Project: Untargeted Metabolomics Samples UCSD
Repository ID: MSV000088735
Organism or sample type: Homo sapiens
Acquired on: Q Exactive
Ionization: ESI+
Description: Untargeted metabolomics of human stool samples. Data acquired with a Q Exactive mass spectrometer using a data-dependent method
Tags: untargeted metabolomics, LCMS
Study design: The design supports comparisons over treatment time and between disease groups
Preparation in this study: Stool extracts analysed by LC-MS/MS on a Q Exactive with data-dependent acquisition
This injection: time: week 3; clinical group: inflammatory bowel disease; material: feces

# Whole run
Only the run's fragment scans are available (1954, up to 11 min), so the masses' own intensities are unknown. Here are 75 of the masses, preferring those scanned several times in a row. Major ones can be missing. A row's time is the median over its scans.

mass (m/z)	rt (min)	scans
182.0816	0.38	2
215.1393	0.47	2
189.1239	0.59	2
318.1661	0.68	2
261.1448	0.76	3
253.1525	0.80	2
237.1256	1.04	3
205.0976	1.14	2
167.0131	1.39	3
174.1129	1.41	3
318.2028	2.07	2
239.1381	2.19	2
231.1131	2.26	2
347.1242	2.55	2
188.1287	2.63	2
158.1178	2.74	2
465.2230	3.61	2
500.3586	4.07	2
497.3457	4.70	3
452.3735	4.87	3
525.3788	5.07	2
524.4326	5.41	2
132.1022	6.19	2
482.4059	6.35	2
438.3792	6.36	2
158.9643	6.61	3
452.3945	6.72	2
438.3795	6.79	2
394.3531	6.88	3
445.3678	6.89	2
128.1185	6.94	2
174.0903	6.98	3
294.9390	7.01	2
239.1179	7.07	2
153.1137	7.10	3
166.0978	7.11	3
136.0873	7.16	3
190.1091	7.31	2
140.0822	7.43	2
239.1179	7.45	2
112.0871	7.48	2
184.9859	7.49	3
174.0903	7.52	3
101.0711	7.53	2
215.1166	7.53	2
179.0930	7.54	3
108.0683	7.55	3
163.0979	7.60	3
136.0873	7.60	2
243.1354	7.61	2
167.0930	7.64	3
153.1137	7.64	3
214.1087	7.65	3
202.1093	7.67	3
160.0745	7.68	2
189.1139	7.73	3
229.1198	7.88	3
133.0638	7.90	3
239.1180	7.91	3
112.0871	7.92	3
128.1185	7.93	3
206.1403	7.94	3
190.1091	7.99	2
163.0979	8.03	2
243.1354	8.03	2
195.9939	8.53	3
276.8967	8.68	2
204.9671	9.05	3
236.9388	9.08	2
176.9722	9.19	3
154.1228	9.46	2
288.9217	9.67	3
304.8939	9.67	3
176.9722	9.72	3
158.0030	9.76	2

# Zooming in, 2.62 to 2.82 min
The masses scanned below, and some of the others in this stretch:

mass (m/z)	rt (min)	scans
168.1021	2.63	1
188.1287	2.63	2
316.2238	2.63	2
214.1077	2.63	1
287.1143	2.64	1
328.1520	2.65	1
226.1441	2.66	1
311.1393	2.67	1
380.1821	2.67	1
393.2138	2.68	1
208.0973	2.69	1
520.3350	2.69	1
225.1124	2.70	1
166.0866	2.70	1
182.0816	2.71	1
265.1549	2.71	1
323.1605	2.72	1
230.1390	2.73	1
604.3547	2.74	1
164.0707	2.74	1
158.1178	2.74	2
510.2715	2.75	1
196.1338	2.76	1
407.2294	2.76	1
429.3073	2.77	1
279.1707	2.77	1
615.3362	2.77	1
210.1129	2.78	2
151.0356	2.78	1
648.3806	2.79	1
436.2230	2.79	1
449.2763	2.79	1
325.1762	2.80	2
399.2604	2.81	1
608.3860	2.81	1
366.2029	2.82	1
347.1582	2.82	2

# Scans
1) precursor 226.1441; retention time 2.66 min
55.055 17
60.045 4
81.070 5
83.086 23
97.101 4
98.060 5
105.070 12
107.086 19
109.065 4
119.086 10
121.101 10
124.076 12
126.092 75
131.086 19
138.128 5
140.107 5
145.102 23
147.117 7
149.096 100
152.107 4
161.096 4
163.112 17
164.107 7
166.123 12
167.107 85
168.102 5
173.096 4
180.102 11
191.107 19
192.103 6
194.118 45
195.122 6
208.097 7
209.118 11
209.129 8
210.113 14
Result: Ion formula C12H20NO3+; adduct and structure open.
Assigned peaks:
55.055: C4H7+
81.070: C6H9+
83.086: C6H11+
98.060: C5H8NO+
105.070: C8H9+
107.086: C8H11+
119.086: C9H11+
121.101: C9H13+
124.076: C7H10NO+
126.092: C7H12NO+
131.086: C10H11+
138.128: C9H16N+
140.107: C8H14NO+
145.102: C11H13+
147.117: C11H15+
149.096: C10H13O+
152.107: C9H14NO+
163.112: C11H15O+
164.107: C10H14NO+
166.123: C10H16NO+
167.107: C10H15O2+
168.102: C9H14NO2+
173.096: C12H13O+
180.102: C10H14NO2+
191.107: C12H15O2+
192.103: C11H14NO2+
194.118: C11H16NO2+
209.118: C12H17O3+
210.113: C11H16NO3+

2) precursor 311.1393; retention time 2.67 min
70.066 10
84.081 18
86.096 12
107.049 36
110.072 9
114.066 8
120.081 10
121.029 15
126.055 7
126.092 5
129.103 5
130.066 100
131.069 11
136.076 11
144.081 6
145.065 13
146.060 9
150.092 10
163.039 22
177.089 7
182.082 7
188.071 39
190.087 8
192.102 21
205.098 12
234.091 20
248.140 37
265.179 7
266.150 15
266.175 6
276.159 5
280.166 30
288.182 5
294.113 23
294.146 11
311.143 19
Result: C18H19N2O3+; most likely C18H18N2O3 as [M+H]+. No structure assigned.
Assigned peaks:
70.066: C4H8N+
84.081: C5H10N+
86.096: C5H12N+
107.049: C7H7O+
120.081: C8H10N+
121.029: C7H5O2+
126.055: C6H8NO2+
126.092: C7H12NO+
129.103: C6H13N2O+
130.066: C9H8N+
136.076: C8H10NO+
144.081: C10H10N+
145.065: C10H9O+
146.060: C9H8NO+
150.092: C9H12NO+
163.039: C9H7O3+
182.082: C9H12NO3+
188.071: C11H10NO2+
190.087: C11H12NO2+
192.102: C11H14NO2+
205.098: C11H13N2O2+
234.091: C16H12NO+
294.113: C18H16NO3+
311.143: precursor
Candidates for C18H18N2O3 [M+H]+, with the chance of each:
44% O=C(O)C(Cc1c[nH]c2ccccc12)NCc1ccc(O)cc1
20% O=C(O)C(Cc1ccc(O)cc1)NCc1c[nH]c2ccccc12
6% O=C(O)C(Cc1c[nH]c2ccccc12)NCc1ccccc1O
30% none of these

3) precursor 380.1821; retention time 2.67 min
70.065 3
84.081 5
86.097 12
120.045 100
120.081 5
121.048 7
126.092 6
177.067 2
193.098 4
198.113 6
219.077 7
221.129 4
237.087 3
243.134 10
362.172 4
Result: C18H26N3O6+; most likely C18H25N3O6 as [M+H]+. No structure assigned.
Assigned peaks:
84.081: C5H10N+
86.097: C5H12N+
120.045: C7H6NO+
120.081: C8H10N+
126.092: C7H12NO+
193.098: C10H13N2O2+
198.113: C10H16NO3+
219.077: C11H11N2O3+
221.129: C12H17N2O2+
243.134: C11H19N2O4+
362.172: C18H24N3O5+

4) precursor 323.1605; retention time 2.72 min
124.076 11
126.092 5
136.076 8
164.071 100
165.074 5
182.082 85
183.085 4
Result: Ion formula probably C16H23N2O5+.
Assigned peaks:
124.076: C7H10NO+
126.092: C7H12NO+
136.076: C8H10NO+
164.071: C9H10NO2+
182.082: C9H12NO3+

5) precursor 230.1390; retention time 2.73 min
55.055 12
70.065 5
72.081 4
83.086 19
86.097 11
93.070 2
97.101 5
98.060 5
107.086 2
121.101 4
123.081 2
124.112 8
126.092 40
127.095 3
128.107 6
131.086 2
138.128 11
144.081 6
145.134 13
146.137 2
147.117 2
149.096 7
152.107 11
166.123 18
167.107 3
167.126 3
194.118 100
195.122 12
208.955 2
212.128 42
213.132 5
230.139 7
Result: C11H20NO4+; most likely C11H19NO4 as [M+H]+. No structure assigned.
Assigned peaks:
55.055: C4H7+
70.065: C4H8N+
72.081: C4H10N+
83.086: C6H11+
86.097: C5H12N+
97.101: C7H13+
98.060: C5H8NO+
121.101: C9H13+
124.112: C8H14N+
126.092: C7H12NO+
128.107: C7H14NO+
138.128: C9H16N+
144.081: C10H10N+
149.096: C10H13O+
152.107: C9H14NO+
166.123: C10H16NO+
194.118: C11H16NO2+
212.128: C11H18NO3+
230.139: precursor

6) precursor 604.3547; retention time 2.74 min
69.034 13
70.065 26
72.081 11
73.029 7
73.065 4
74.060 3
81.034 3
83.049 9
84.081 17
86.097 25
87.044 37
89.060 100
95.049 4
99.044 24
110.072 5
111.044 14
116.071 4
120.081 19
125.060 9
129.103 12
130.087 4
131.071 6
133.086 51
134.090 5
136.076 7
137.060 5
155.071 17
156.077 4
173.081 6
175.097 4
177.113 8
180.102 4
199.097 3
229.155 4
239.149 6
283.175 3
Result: Ion formula probably C26H54NO14+.
Assigned peaks:
69.034: C4H5O+
73.029: C3H5O2+
73.065: C4H9O+
83.049: C5H7O+
87.044: C4H7O2+
89.060: C4H9O2+
95.049: C6H7O+
99.044: C5H7O2+
111.044: C6H7O2+
125.060: C7H9O2+
131.071: C6H11O3+
133.086: C6H13O3+
137.060: C8H9O2+
155.071: C8H11O3+
173.081: C8H13O4+
177.113: C8H17O4+
180.102: C10H14NO2+
239.149: C10H23O6+

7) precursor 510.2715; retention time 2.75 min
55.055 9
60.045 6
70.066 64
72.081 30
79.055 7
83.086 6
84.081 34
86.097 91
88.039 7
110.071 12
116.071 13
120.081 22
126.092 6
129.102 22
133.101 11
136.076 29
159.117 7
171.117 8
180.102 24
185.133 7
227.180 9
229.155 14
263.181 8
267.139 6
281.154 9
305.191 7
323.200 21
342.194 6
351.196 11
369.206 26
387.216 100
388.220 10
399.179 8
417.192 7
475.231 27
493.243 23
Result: Formula candidates: C27H36N5O5+, score 0.59. The first would be C27H35N5O5 as [M+H]+. Assuming C27H36N5O5+: assigned ions: 417.192 C24H25N4O3+, 369.206 C23H29O4+, 351.196 C23H27O3+, 342.194 C18H24N5O2+, 323.200 C22H27O2+, 305.191 C22H25O+, 281.154 C19H21O2+, 267.139 C18H19O2+, 263.181 C20H23+, 229.155 C11H21N2O3+, 227.180 C17H23+, 185.133 C14H17+, 180.102 C10H14NO2+, 171.117 C13H15+, 159.117 C12H15+, 136.076 C8H10NO+, 133.101 C10H13+, 129.102 C6H13N2O+, 126.092 C7H12NO+, 120.081 C8H10N+, 116.071 C5H10NO2+, 110.071 C5H8N3+, 88.039 C3H6NO2+, 86.097 C5H12N+, 84.081 C5H10N+, 83.086 C6H11+, 79.055 C6H7+, 72.081 C4H10N+, 70.066 C4H8N+, 60.045 C2H6NO+, 55.055 C4H7+. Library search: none.

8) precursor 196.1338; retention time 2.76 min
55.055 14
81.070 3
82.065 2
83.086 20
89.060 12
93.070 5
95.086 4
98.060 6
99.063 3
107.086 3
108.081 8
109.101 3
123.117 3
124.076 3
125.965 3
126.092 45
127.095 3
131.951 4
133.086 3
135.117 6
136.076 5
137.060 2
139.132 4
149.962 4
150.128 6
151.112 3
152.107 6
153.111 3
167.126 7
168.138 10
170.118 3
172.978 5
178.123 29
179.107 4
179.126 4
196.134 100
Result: Ion formula C11H18NO2+; adduct and structure open.
Assigned peaks:
55.055: C4H7+
81.070: C6H9+
82.065: C5H8N+
83.086: C6H11+
93.070: C7H9+
95.086: C7H11+
98.060: C5H8NO+
107.086: C8H11+
108.081: C7H10N+
109.101: C8H13+
123.117: C9H15+
124.076: C7H10NO+
126.092: C7H12NO+
135.117: C10H15+
136.076: C8H10NO+
137.060: C8H9O2+
150.128: C10H16N+
151.112: C10H15O+
152.107: C9H14NO+
168.138: C10H18NO+
170.118: C9H16NO2+
178.123: C11H16NO+
179.107: C11H15O2+
196.134: precursor

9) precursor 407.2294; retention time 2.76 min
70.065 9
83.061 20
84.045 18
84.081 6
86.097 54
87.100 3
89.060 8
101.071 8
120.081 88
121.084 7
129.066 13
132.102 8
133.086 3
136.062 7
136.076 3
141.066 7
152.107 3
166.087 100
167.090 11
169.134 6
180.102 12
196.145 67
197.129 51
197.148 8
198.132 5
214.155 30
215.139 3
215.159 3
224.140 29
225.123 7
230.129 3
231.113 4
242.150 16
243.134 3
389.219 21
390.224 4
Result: [M+H]+ of C20H30N4O5; a weak lead is Gln-Leu-Phe, CC(C)CC(NC(=O)C(N)CCC(N)=O)C(=O)NC(Cc1ccccc1)C(=O)O or something close to it. Class: Polypeptides.
Assigned peaks:
70.065: C4H8N+
83.061: C4H7N2+
84.045: C4H6NO+
84.081: C5H10N+
86.097: C5H12N+
101.071: C4H9N2O+
120.081: C8H10N+
129.066: C5H9N2O2+
132.102: C6H14NO2+
141.066: C6H9N2O2+
166.087: C9H12NO2+
169.134: C9H17N2O+
180.102: C10H14NO2+
196.145: C10H18N3O+
197.129: C10H17N2O2+
214.155: C10H20N3O2+
224.140: C11H18N3O2+
225.123: C11H17N2O3+
242.150: C11H20N3O3+
389.219: C20H29N4O4+
Candidates for C20H30N4O5 [M+H]+, with the chance of each:
21% Gln-Leu-Phe, CC(C)CC(NC(=O)C(N)CCC(N)=O)C(=O)NC(Cc1ccccc1)C(=O)O
7% Gln-Ile-Phe, CCC(C)C(NC(=O)C(N)CCC(N)=O)C(=O)NC(Cc1ccccc1)C(=O)O
72% none of these

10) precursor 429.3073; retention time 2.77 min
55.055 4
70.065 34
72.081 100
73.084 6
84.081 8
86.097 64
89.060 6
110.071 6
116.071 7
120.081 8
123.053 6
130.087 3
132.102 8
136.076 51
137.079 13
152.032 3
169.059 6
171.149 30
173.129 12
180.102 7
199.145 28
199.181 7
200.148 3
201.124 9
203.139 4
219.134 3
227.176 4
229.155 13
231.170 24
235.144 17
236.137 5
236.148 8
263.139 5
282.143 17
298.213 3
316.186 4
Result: C21H41N4O5+; most likely C21H40N4O5 as [M+H]+. No structure assigned.
Assigned peaks:
70.065: C4H8N+
72.081: C4H10N+
84.081: C5H10N+
86.097: C5H12N+
110.071: C5H8N3+
116.071: C5H10NO2+
120.081: C8H10N+
132.102: C6H14NO2+
136.076: C8H10NO+
171.149: C9H19N2O+
173.129: C8H17N2O2+
180.102: C10H14NO2+
199.145: C10H19N2O2+
199.181: C11H23N2O+
201.124: C9H17N2O3+
229.155: C11H21N2O3+
231.170: C11H23N2O3+
235.144: C13H19N2O2+

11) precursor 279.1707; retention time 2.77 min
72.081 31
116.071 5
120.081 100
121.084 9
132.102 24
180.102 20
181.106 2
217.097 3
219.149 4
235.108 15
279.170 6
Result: C15H23N2O3+; most likely C15H22N2O3 as [M+H]+. No structure assigned.
Assigned peaks:
72.081: C4H10N+
116.071: C5H10NO2+
120.081: C8H10N+
132.102: C6H14NO2+
180.102: C10H14NO2+
235.108: C12H15N2O3+
279.170: precursor
Candidates for C15H22N2O3 [M+H]+, with the chance of each:
20% COC(=O)C(Cc1ccccc1)NC(=O)C(N)C(C)C
80% none of these

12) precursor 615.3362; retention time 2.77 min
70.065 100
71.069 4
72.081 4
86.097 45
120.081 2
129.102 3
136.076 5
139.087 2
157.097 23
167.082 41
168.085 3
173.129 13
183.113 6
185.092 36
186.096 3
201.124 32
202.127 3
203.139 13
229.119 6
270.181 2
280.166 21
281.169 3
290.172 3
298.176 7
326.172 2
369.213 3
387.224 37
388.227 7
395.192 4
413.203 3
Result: C27H47N6O10+; most likely C27H46N6O10 as [M+H]+. No structure assigned.
Assigned peaks:
70.065: C4H8N+
86.097: C5H12N+
136.076: C8H10NO+
157.097: C7H13N2O2+
167.082: C8H11N2O2+
173.129: C8H17N2O2+
183.113: C9H15N2O2+
185.092: C8H13N2O3+
201.124: C9H17N2O3+
203.139: C9H19N2O3+
229.119: C10H17N2O4+
280.166: C14H22N3O3+
298.176: C14H24N3O4+

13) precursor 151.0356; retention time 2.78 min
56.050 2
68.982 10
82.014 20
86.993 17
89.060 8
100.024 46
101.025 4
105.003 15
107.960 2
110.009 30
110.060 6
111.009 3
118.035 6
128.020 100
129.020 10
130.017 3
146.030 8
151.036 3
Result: Likely magnesium adduct ion: MgC5H7N2O2+.

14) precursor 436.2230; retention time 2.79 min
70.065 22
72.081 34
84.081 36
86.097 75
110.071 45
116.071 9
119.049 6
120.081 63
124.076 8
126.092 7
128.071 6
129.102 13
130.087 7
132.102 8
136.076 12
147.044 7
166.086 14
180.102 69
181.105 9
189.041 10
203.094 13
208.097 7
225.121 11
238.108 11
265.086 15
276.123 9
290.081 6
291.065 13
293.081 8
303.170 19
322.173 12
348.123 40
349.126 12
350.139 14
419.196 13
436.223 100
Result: C25H30N3O4+; most likely C25H29N3O4 as [M+H]+. No structure assigned. This scan alone may not settle the call.
Assigned peaks:
70.065: C4H8N+
72.081: C4H10N+
84.081: C5H10N+
86.097: C5H12N+
110.071: C5H8N3+
116.071: C5H10NO2+
119.049: C8H7O+
120.081: C8H10N+
124.076: C7H10NO+
126.092: C7H12NO+
128.071: C6H10NO2+
129.102: C6H13N2O+
130.087: C6H12NO2+
132.102: C6H14NO2+
136.076: C8H10NO+
147.044: C9H7O2+
166.086: C9H12NO2+
180.102: C10H14NO2+
203.094: C12H13NO2+•
208.097: C11H14NO3+
238.108: C12H16NO4+
265.086: C17H13O3+
276.123: C15H18NO4+
290.081: C18H12NO3+
291.065: C18H11O4+
293.081: C18H13O4+
303.170: C17H23N2O3+
348.123: C21H18NO4+
350.139: C21H20NO4+
419.196: C25H27N2O4+
436.223: precursor
Candidates for C25H29N3O4 [M+H]+, with the chance of each:
17% Cadabicine, O=C1C=Cc2ccc(O)c(c2)Oc2ccc(cc2)C=CC(=O)NCCCNCCCCN1
5% O=C1C=Cc2ccc(cc2)Oc2cc(ccc2O)C=CC(=O)NCCCNCCCCN1 (in silico)
78% none of these

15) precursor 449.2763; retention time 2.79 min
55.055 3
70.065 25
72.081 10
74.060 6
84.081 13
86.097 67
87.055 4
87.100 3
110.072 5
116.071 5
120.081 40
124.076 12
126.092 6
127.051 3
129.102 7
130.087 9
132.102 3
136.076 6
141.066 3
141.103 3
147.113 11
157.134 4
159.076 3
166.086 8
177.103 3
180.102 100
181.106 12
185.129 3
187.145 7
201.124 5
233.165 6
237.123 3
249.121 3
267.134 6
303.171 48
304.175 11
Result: Ion formula probably C23H37N4O5+. This spectrum alone may not be enough to confirm it.
Assigned peaks:
70.065: C4H8N+
72.081: C4H10N+
74.060: C3H8NO+
84.081: C5H10N+
86.097: C5H12N+
110.072: C5H8N3+
116.071: C5H10NO2+
120.081: C8H10N+
124.076: C7H10NO+
126.092: C7H12NO+
129.102: C6H13N2O+
130.087: C6H12NO2+
136.076: C8H10NO+
147.113: C6H15N2O2+
157.134: C8H17N2O+
166.086: C9H12NO2+
180.102: C10H14NO2+
187.145: C9H19N2O2+
201.124: C9H17N2O3+
233.165: C14H21N2O+
267.134: C13H19N2O4+
303.171: C17H23N2O3+

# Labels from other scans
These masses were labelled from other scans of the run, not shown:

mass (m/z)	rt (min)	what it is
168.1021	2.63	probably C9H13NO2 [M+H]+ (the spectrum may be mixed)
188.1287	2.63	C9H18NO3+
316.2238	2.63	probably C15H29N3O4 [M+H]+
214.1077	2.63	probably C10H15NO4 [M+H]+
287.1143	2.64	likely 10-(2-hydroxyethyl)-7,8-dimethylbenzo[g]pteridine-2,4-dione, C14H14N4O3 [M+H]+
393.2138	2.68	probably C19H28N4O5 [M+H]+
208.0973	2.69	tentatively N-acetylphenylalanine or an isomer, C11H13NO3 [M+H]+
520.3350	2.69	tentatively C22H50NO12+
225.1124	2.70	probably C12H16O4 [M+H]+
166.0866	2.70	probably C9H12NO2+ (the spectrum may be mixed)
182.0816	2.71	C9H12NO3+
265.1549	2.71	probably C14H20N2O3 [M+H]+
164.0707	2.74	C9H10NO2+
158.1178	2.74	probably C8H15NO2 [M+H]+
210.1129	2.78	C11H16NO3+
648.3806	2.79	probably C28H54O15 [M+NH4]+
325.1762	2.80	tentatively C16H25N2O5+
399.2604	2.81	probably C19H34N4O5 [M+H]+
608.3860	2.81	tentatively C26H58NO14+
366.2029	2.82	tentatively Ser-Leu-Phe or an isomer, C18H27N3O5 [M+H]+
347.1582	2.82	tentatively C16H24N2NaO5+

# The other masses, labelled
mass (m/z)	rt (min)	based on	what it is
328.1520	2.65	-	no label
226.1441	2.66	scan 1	C12H20NO3+
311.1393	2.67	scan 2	probably C18H18N2O3 [M+H]+
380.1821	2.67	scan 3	probably C18H25N3O6 [M+H]+
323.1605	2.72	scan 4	tentatively C16H23N2O5+
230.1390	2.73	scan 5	probably C11H19NO4 [M+H]+
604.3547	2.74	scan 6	tentatively C26H54NO14+
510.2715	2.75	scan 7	no label
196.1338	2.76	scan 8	C11H18NO2+
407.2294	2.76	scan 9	tentatively Gln-Leu-Phe or an isomer, C20H30N4O5 [M+H]+
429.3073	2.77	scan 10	probably C21H40N4O5 [M+H]+
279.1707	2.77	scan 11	probably C15H22N2O3 [M+H]+
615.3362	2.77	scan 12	probably C27H46N6O10 [M+H]+
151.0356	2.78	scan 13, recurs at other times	probably a magnesium adduct ion (perhaps background, or a peak's tail)
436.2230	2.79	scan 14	probably C25H29N3O4 [M+H]+
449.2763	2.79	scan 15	tentatively C23H37N4O5+